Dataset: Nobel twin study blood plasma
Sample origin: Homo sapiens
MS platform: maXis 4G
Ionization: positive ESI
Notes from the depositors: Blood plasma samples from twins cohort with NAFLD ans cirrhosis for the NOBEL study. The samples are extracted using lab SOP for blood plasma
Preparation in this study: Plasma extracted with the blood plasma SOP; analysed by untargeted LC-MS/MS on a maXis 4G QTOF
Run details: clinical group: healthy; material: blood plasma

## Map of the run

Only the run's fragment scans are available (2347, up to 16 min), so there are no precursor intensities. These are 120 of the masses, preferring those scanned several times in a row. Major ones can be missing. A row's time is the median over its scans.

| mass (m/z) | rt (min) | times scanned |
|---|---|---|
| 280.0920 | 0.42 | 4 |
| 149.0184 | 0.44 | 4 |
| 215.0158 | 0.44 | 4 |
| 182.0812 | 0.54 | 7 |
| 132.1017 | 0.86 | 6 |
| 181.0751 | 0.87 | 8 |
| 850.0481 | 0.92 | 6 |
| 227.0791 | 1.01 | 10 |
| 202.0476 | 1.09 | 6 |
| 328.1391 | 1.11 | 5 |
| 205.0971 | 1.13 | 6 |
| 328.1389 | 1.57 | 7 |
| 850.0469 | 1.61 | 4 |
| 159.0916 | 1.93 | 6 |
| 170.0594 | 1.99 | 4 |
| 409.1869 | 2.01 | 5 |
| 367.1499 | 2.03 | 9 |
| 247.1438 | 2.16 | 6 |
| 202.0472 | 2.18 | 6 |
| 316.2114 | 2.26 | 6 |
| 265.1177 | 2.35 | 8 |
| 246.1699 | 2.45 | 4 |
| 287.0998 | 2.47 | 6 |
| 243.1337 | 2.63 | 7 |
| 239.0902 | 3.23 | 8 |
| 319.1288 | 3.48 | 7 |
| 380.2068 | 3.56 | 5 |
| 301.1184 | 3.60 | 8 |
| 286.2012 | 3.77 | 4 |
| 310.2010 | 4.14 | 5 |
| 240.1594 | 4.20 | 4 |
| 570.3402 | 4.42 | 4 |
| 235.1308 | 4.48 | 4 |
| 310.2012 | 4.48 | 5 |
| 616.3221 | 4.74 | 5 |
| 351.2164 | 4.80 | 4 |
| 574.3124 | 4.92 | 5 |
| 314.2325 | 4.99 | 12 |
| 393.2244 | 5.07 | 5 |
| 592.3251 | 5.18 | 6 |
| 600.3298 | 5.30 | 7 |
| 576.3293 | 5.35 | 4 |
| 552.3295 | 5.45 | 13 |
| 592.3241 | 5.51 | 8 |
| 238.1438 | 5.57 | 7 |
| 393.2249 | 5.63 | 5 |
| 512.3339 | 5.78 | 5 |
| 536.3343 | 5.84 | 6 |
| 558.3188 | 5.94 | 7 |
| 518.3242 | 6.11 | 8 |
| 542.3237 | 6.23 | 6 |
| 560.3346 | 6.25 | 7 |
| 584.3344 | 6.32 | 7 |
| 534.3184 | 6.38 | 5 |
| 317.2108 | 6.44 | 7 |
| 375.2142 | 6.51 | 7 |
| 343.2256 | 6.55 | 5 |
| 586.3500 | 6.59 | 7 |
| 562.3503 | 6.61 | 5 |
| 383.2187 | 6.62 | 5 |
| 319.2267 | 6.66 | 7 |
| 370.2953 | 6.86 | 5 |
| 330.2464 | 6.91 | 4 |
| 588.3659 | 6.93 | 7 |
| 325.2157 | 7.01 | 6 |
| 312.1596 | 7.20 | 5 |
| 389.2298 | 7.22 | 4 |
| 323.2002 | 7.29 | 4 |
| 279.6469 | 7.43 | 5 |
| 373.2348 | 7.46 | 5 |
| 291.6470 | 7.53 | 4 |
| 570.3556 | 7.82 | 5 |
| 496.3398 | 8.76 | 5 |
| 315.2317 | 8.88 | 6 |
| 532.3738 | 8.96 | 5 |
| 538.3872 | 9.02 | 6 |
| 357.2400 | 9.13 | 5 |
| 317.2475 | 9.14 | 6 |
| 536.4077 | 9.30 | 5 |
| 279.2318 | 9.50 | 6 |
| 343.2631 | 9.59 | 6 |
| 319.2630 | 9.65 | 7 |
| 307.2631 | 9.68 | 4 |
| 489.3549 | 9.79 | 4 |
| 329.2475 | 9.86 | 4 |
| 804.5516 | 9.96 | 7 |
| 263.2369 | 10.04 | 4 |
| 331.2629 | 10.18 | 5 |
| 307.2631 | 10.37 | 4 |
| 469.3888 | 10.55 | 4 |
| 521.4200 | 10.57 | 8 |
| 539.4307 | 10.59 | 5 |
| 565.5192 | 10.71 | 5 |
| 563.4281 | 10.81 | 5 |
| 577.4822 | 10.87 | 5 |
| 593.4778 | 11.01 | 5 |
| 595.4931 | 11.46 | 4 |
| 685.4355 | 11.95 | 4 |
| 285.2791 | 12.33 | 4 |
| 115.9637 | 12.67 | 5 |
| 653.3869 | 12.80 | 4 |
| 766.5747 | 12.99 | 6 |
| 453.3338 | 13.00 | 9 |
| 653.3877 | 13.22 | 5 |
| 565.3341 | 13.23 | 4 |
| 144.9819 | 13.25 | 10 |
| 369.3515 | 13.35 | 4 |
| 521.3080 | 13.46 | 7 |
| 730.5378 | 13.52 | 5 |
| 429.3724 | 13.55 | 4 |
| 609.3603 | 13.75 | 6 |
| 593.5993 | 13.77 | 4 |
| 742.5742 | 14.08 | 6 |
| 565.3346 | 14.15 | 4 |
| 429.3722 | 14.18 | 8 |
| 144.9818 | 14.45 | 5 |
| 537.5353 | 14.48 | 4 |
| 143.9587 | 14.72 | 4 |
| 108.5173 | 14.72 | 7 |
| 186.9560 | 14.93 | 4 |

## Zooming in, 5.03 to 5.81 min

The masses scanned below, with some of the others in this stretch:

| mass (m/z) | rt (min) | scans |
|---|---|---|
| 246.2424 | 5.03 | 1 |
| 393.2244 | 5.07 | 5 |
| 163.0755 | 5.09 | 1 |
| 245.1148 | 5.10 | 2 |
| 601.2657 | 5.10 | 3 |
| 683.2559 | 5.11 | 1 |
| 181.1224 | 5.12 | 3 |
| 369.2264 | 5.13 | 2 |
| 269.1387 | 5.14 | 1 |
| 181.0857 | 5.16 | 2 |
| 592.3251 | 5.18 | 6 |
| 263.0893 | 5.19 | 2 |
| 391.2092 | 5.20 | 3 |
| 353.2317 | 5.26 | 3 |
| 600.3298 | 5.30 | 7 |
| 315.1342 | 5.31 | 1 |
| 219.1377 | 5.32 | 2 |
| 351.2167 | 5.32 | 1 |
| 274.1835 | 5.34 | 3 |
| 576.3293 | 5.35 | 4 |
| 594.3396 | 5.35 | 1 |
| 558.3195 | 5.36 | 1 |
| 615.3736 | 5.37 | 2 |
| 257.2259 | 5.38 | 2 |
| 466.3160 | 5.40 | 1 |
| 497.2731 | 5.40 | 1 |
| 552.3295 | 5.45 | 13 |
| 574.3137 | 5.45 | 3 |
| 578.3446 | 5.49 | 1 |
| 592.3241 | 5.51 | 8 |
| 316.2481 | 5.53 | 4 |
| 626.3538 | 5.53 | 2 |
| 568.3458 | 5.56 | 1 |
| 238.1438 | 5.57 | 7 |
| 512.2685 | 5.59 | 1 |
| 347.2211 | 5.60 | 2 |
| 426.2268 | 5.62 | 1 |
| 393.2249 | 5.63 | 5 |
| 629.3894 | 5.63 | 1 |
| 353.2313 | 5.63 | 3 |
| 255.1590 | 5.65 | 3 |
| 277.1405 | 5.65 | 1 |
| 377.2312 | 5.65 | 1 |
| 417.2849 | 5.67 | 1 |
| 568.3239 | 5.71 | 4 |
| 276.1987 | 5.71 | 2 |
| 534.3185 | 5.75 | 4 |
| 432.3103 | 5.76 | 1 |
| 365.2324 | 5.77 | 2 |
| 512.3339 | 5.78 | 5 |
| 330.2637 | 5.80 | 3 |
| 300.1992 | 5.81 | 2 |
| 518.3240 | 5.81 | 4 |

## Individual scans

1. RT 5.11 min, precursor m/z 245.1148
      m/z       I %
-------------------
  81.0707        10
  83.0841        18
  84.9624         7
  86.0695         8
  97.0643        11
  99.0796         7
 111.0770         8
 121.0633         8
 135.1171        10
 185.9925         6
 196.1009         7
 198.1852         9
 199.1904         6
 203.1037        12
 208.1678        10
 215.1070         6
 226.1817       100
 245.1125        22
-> Precursor loses C2H2O to 203.1037. Fragments with one fitting formula: 97.0643 C6H9O+.

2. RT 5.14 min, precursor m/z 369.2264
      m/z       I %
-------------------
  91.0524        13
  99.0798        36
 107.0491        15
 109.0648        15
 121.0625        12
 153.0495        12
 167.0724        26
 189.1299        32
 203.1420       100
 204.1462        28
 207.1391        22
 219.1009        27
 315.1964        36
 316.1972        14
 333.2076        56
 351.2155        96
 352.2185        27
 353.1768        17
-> The ion is C20H33O6+.

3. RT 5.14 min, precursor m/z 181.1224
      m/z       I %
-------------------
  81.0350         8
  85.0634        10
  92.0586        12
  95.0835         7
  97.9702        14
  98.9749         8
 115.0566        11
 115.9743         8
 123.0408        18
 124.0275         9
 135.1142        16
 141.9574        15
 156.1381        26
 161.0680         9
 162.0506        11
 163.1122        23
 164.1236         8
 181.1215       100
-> Likely formula C11H16O2 ([M+H]+, ion C11H17O2+).

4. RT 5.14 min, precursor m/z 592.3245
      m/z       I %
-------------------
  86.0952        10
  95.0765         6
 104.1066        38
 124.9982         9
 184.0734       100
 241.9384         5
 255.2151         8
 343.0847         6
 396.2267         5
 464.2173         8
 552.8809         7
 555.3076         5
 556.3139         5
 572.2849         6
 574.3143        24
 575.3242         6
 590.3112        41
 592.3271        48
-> Likely formula C28H50NO10P ([M+H]+, ion C28H51NO10P+).
Chance of each structure for C28H50NO10P [M+H]+: 36% 2-(prostaglandin H2)-glycero-3-phosphocholine, CCCCCC(O)C=CC1C2CC(OO2)C1CC=CCCCC(=O)OC(CO)COP(=O)([O-])OCC[N+](C)(C)C | 36% 2-(prostaglandin E2)-glycero-3-phosphocholine, CCCCCC(O)C=CC1C(O)CC(=O)C1CC=CCCCC(=O)OC(CO)COP(=O)([O-])OCC[N+](C)(C)C | 28% other
Assigned peaks: m/z 104.1066 C5H14NO+ | m/z 184.0734 C5H15NO4P+ | m/z 574.3143 C28H49NO9P+ | m/z 592.3271 C28H51NO10P+ precursor

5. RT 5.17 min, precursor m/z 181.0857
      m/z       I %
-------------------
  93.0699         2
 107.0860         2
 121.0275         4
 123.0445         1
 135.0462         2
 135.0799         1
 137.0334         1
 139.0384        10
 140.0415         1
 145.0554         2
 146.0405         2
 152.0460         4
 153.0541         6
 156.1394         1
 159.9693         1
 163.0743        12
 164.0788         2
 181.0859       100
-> Likely formula C10H12O3 ([M+H]+, ion C10H13O3+).
Chance of each structure for C10H12O3 [M+H]+: 7% 1-(2,4-Dihydroxyphenyl)-1-butanone, CCCC(=O)c1ccc(O)cc1O | 5% 4-hydroxy-6-[(E)-pent-1-enyl]pyran-2-one, CCCC=Cc1cc(O)cc(=O)o1 | 88% other
Assigned peaks: m/z 93.0699 C7H9+ | m/z 107.0860 C8H11+ | m/z 121.0275 C7H5O2+ | m/z 123.0445 C7H7O2+ | m/z 135.0799 C9H11O+ | m/z 139.0384 C7H7O3+ | m/z 152.0460 C8H8O3+• | m/z 153.0541 C8H9O3+ | m/z 163.0743 C10H11O2+ | m/z 181.0859 C10H13O3+ precursor

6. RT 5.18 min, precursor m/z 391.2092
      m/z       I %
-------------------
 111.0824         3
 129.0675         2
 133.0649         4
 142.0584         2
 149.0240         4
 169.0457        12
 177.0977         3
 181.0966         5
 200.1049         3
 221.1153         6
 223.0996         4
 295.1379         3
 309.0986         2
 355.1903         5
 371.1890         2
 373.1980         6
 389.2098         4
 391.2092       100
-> Ion formula probably C20H32NaO6+.

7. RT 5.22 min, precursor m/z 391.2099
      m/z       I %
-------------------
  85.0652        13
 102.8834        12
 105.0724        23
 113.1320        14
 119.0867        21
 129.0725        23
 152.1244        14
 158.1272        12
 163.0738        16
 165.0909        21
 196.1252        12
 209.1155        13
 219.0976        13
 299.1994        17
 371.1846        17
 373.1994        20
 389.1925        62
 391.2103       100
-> Ion formula probably C20H32NaO6+. A better scan would help confirm this.

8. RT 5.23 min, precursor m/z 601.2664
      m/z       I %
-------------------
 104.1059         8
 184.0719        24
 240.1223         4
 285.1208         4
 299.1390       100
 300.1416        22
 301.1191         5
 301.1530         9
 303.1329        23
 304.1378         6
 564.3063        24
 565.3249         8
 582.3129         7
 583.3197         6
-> Ion formula probably C33H37N4O7+. A better scan would help confirm this.
Assigned peaks: m/z 104.1059 C5H14NO+ | m/z 184.0719 C7H10N3O3+ | m/z 240.1223 C12H18NO4+ | m/z 299.1390 C17H19N2O3+ | m/z 301.1530 C17H21N2O3+ | m/z 303.1329 C16H19N2O4+

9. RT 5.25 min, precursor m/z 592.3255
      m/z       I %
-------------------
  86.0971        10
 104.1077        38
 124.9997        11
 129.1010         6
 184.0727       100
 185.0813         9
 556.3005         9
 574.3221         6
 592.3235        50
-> Likely formula C28H50NO10P ([M+H]+, ion C28H51NO10P+). A better scan would help confirm this.
Assigned peaks: m/z 86.0971 C5H12N+ | m/z 104.1077 C5H14NO+ | m/z 124.9997 C2H6O4P+ | m/z 184.0727 C5H15NO4P+ | m/z 185.0813 C9H13O4+ | m/z 556.3005 C28H47NO8P+

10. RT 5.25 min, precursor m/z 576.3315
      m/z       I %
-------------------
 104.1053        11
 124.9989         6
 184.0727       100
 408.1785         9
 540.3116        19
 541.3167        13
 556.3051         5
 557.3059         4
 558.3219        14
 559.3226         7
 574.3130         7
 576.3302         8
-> Tentatively the lipid LPC 20:4;O2 (C28H50NO9P, [M+H]+).
Assigned peaks: m/z 124.9989 C2H6O4P+ | m/z 184.0727 C5H15NO4P+ | m/z 408.1785 C17H31NO8P+ | m/z 541.3167 C28H48NO7P+• | m/z 576.3302 C28H51NO9P+ precursor

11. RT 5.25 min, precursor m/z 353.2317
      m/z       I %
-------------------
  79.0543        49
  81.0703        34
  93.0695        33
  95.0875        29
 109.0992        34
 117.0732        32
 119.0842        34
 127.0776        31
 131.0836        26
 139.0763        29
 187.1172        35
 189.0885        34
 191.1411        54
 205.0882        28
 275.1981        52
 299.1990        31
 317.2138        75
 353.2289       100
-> Precursor loses 3 H2O to 299.1990. Fragments with one fitting formula: 93.0695 C7H9+, 79.0543 C6H7+.

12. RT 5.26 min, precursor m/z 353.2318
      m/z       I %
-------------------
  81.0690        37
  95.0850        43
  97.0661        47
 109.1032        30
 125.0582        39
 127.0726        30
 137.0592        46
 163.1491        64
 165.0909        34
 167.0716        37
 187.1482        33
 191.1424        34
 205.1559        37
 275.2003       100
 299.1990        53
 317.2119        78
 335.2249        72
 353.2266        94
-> Precursor loses 3 H2O to 299.1990. Fragments with one fitting formula: 165.0909 C10H13O2+, 95.0850 C7H11+.

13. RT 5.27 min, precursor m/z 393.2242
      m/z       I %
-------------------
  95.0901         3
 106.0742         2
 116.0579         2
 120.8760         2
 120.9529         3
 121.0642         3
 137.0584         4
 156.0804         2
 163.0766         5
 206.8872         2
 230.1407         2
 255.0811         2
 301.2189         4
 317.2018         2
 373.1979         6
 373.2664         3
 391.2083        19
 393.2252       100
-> Ion formula probably C20H34NaO6+.

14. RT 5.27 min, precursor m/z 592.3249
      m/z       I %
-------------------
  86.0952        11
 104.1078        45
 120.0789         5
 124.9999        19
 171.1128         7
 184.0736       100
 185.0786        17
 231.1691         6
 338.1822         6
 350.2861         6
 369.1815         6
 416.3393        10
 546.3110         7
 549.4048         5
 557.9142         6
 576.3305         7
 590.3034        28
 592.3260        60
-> Ion formula probably C28H51NO10P+.
Chance of each structure for C28H50NO10P [M+H]+: 38% 2-(prostaglandin H2)-glycero-3-phosphocholine, CCCCCC(O)C=CC1C2CC(OO2)C1CC=CCCCC(=O)OC(CO)COP(=O)([O-])OCC[N+](C)(C)C | 20% 2-(prostaglandin E2)-glycero-3-phosphocholine, CCCCCC(O)C=CC1C(O)CC(=O)C1CC=CCCCC(=O)OC(CO)COP(=O)([O-])OCC[N+](C)(C)C | 42% other
Assigned peaks: m/z 86.0952 C5H12N+ | m/z 124.9999 C2H6O4P+ | m/z 184.0736 C5H15NO4P+ | m/z 369.1815 C19H30O5P+ | m/z 592.3260 C28H51NO10P+ precursor

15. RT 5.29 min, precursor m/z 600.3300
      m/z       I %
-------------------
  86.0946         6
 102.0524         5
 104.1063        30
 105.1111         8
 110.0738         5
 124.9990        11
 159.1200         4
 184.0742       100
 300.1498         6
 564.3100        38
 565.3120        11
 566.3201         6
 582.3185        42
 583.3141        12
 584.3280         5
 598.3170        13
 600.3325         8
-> The ion is C30H51NO9P+. A better scan would help confirm this.

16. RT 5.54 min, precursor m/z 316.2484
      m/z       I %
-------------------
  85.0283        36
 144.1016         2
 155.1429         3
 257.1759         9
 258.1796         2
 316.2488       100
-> The ion is C17H34NO4+.
Assigned peaks: m/z 85.0283 C4H5O2+ | m/z 144.1016 C7H14NO2+ | m/z 155.1429 C10H19O+ | m/z 316.2488 C17H34NO4+ precursor

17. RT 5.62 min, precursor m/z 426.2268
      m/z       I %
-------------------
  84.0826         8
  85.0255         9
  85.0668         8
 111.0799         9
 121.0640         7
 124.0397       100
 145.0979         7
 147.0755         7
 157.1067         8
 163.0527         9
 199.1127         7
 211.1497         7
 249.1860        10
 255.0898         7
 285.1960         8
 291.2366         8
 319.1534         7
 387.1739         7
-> The ion is C25H32NO5+.
Assigned peaks: m/z 111.0799 C7H11O+ | m/z 121.0640 C8H9O+ | m/z 124.0397 C6H6NO2+ | m/z 319.1534 C18H23O5+

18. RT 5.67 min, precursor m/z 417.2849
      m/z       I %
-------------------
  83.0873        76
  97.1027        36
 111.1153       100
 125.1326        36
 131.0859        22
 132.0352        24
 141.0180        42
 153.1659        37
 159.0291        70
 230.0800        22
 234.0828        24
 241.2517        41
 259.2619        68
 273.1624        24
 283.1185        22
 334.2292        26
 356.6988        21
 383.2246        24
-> Ion formula probably C22H41O7+.

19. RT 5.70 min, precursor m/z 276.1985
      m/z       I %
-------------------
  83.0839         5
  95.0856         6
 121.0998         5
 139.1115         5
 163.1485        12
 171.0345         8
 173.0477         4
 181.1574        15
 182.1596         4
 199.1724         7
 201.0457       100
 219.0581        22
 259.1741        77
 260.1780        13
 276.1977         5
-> No annotation.

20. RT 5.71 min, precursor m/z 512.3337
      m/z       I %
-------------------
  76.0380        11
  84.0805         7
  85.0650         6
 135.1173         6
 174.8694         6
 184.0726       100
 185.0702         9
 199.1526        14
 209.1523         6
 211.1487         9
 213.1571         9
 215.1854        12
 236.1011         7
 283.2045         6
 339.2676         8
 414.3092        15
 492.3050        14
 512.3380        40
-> Ion formula probably C24H51NO8P+.
Assigned peaks: m/z 84.0805 C5H10N+ | m/z 85.0650 C5H9O+ | m/z 135.1173 C10H15+ | m/z 184.0726 C5H15NO4P+ | m/z 209.1523 C13H21O2+ | m/z 512.3380 C24H51NO8P+ precursor

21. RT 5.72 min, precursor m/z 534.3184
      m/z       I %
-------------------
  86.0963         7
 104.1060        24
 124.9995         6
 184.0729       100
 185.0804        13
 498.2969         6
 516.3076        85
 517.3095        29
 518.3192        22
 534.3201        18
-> Probably PC 18:2, C26H48NO8P, as [M+H]+.
Assigned peaks: m/z 86.0963 C5H12N+ | m/z 104.1060 C5H14NO+ | m/z 124.9995 C2H6O4P+ | m/z 184.0729 C5H15NO4P+ | m/z 185.0804 C9H13O4+ | m/z 498.2969 C26H45NO6P+ | m/z 516.3076 C26H47NO7P+

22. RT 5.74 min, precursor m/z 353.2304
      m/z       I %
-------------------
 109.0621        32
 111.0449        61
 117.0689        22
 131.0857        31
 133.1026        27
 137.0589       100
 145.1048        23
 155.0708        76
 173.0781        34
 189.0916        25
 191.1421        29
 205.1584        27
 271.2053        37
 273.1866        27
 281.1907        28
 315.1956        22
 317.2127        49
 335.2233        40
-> Ion formula probably C20H33O5+. The call may need more than this one scan.

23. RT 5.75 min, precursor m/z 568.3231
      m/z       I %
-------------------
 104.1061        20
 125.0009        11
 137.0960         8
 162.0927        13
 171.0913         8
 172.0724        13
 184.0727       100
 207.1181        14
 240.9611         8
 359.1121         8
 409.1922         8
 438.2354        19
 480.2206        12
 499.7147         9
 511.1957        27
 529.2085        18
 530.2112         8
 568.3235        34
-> Tentatively the lipid PC 18:1;O2 (C26H50NO10P, [M+H]+). A better scan would help confirm this.
Assigned peaks: m/z 104.1061 C5H14NO+ | m/z 137.0960 C9H13O+ | m/z 172.0724 C4H15NO4P+ | m/z 184.0727 C5H15NO4P+ | m/z 568.3235 C26H51NO10P+ precursor

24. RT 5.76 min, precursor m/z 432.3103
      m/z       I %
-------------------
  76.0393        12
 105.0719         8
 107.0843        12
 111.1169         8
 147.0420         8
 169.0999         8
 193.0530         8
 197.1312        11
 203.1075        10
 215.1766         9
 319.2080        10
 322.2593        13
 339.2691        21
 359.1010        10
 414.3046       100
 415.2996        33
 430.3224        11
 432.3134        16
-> The ion is C26H42NO4+.

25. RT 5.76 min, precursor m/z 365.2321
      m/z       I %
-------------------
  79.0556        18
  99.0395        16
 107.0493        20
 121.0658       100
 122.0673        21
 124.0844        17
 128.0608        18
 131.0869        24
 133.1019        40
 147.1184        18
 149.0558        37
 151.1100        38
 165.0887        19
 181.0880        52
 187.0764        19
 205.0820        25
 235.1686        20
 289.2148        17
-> The ion is C21H33O5+. A better scan would help confirm this. Much of the strong signal is not assigned to this ion.

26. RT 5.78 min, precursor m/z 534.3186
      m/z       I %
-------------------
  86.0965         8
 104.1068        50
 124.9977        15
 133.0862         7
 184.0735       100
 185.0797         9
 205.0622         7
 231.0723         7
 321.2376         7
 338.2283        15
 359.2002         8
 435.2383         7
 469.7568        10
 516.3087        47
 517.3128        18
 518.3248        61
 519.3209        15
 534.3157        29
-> The ion is C24H50NNaO8P+. Another ion of the same compound would help confirm this.
Assigned peaks: m/z 86.0965 C5H12N+ | m/z 104.1068 C5H14NO+ | m/z 133.0862 C6H13O3+ | m/z 338.2283 C17H33NNaO4+ | m/z 534.3157 C24H50NNaO8P+ precursor

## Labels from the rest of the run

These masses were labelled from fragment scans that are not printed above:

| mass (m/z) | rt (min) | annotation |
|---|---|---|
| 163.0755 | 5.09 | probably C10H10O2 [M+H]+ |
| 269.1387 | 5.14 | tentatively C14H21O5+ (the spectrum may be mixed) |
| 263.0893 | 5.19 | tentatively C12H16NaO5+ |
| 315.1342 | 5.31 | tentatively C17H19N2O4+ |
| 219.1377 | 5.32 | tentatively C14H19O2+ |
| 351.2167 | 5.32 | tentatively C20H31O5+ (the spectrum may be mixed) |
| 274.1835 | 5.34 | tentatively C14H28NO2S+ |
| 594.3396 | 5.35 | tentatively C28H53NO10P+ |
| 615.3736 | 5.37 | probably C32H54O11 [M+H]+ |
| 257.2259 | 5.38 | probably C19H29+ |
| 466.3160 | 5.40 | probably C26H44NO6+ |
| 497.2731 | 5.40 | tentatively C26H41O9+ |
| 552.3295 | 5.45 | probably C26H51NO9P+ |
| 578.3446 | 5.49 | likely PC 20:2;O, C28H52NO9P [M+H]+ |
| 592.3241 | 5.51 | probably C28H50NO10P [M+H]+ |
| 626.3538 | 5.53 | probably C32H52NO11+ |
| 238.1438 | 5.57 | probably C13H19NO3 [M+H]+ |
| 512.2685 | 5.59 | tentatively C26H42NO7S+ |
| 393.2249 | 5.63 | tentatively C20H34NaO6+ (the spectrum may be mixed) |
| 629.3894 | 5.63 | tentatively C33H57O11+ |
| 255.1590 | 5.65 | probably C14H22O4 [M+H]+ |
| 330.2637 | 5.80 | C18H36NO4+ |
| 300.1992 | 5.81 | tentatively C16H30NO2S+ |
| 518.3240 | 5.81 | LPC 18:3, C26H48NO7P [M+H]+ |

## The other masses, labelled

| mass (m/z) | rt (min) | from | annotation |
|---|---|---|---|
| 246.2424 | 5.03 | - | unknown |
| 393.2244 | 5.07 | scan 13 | tentatively C20H34NaO6+ |
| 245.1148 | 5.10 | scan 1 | unknown |
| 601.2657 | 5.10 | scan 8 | tentatively C33H37N4O7+ |
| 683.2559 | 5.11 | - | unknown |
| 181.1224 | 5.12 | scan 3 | probably C11H16O2 [M+H]+ |
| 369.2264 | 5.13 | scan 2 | probably C20H33O6+ |
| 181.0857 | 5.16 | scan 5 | probably C10H12O3 [M+H]+ |
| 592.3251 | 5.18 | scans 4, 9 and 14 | probably C28H50NO10P [M+H]+ |
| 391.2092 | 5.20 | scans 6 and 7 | tentatively C20H32NaO6+ |
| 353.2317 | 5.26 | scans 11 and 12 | unknown |
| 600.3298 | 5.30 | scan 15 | probably C30H51NO9P+ |
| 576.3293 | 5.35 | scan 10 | tentatively LPC 20:4;O2, C28H50NO9P [M+H]+ |
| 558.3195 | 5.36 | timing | probably [M+H-H2O]+ of the molecule that gives 576.3293 (tentatively LPC 20:4;O2) |
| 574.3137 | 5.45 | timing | probably [M+H-H2O]+ of the molecule that gives 592.3241 (C28H50NO10P) |
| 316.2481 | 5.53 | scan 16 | C17H34NO4+ |
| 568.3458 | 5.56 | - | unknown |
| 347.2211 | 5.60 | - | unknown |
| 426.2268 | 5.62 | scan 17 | C25H32NO5+ |
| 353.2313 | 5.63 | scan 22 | tentatively C20H33O5+ |
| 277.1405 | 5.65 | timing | probably [M+Na]+ of the molecule that gives 255.1590 (C14H22O4) |
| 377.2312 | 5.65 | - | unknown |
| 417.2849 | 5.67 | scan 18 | tentatively C22H41O7+ |
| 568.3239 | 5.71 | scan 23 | tentatively PC 18:1;O2, C26H50NO10P [M+H]+ |
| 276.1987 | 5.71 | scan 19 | unknown |
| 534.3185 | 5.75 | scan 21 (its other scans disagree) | likely PC 18:2, C26H48NO8P [M+H]+ |
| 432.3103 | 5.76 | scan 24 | probably C26H42NO4+ |
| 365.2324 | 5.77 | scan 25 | probably C21H33O5+ (the spectrum may be mixed) |
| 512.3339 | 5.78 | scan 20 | tentatively C24H51NO8P+ |

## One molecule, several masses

- At 5.35 min, 2 masses probably come from one molecule, tentatively LPC 20:4;O2 (C28H50NO9P): 576.3293 [M+H]+ and 558.3195 [M+H-H2O]+.
- At 5.51 min, 2 masses probably come from one molecule, C28H50NO10P: 592.3241 [M+H]+ and 574.3137 [M+H-H2O]+.
- At 5.65 min, 2 masses probably come from one molecule, C14H22O4: 255.1590 [M+H]+ and 277.1405 [M+Na]+.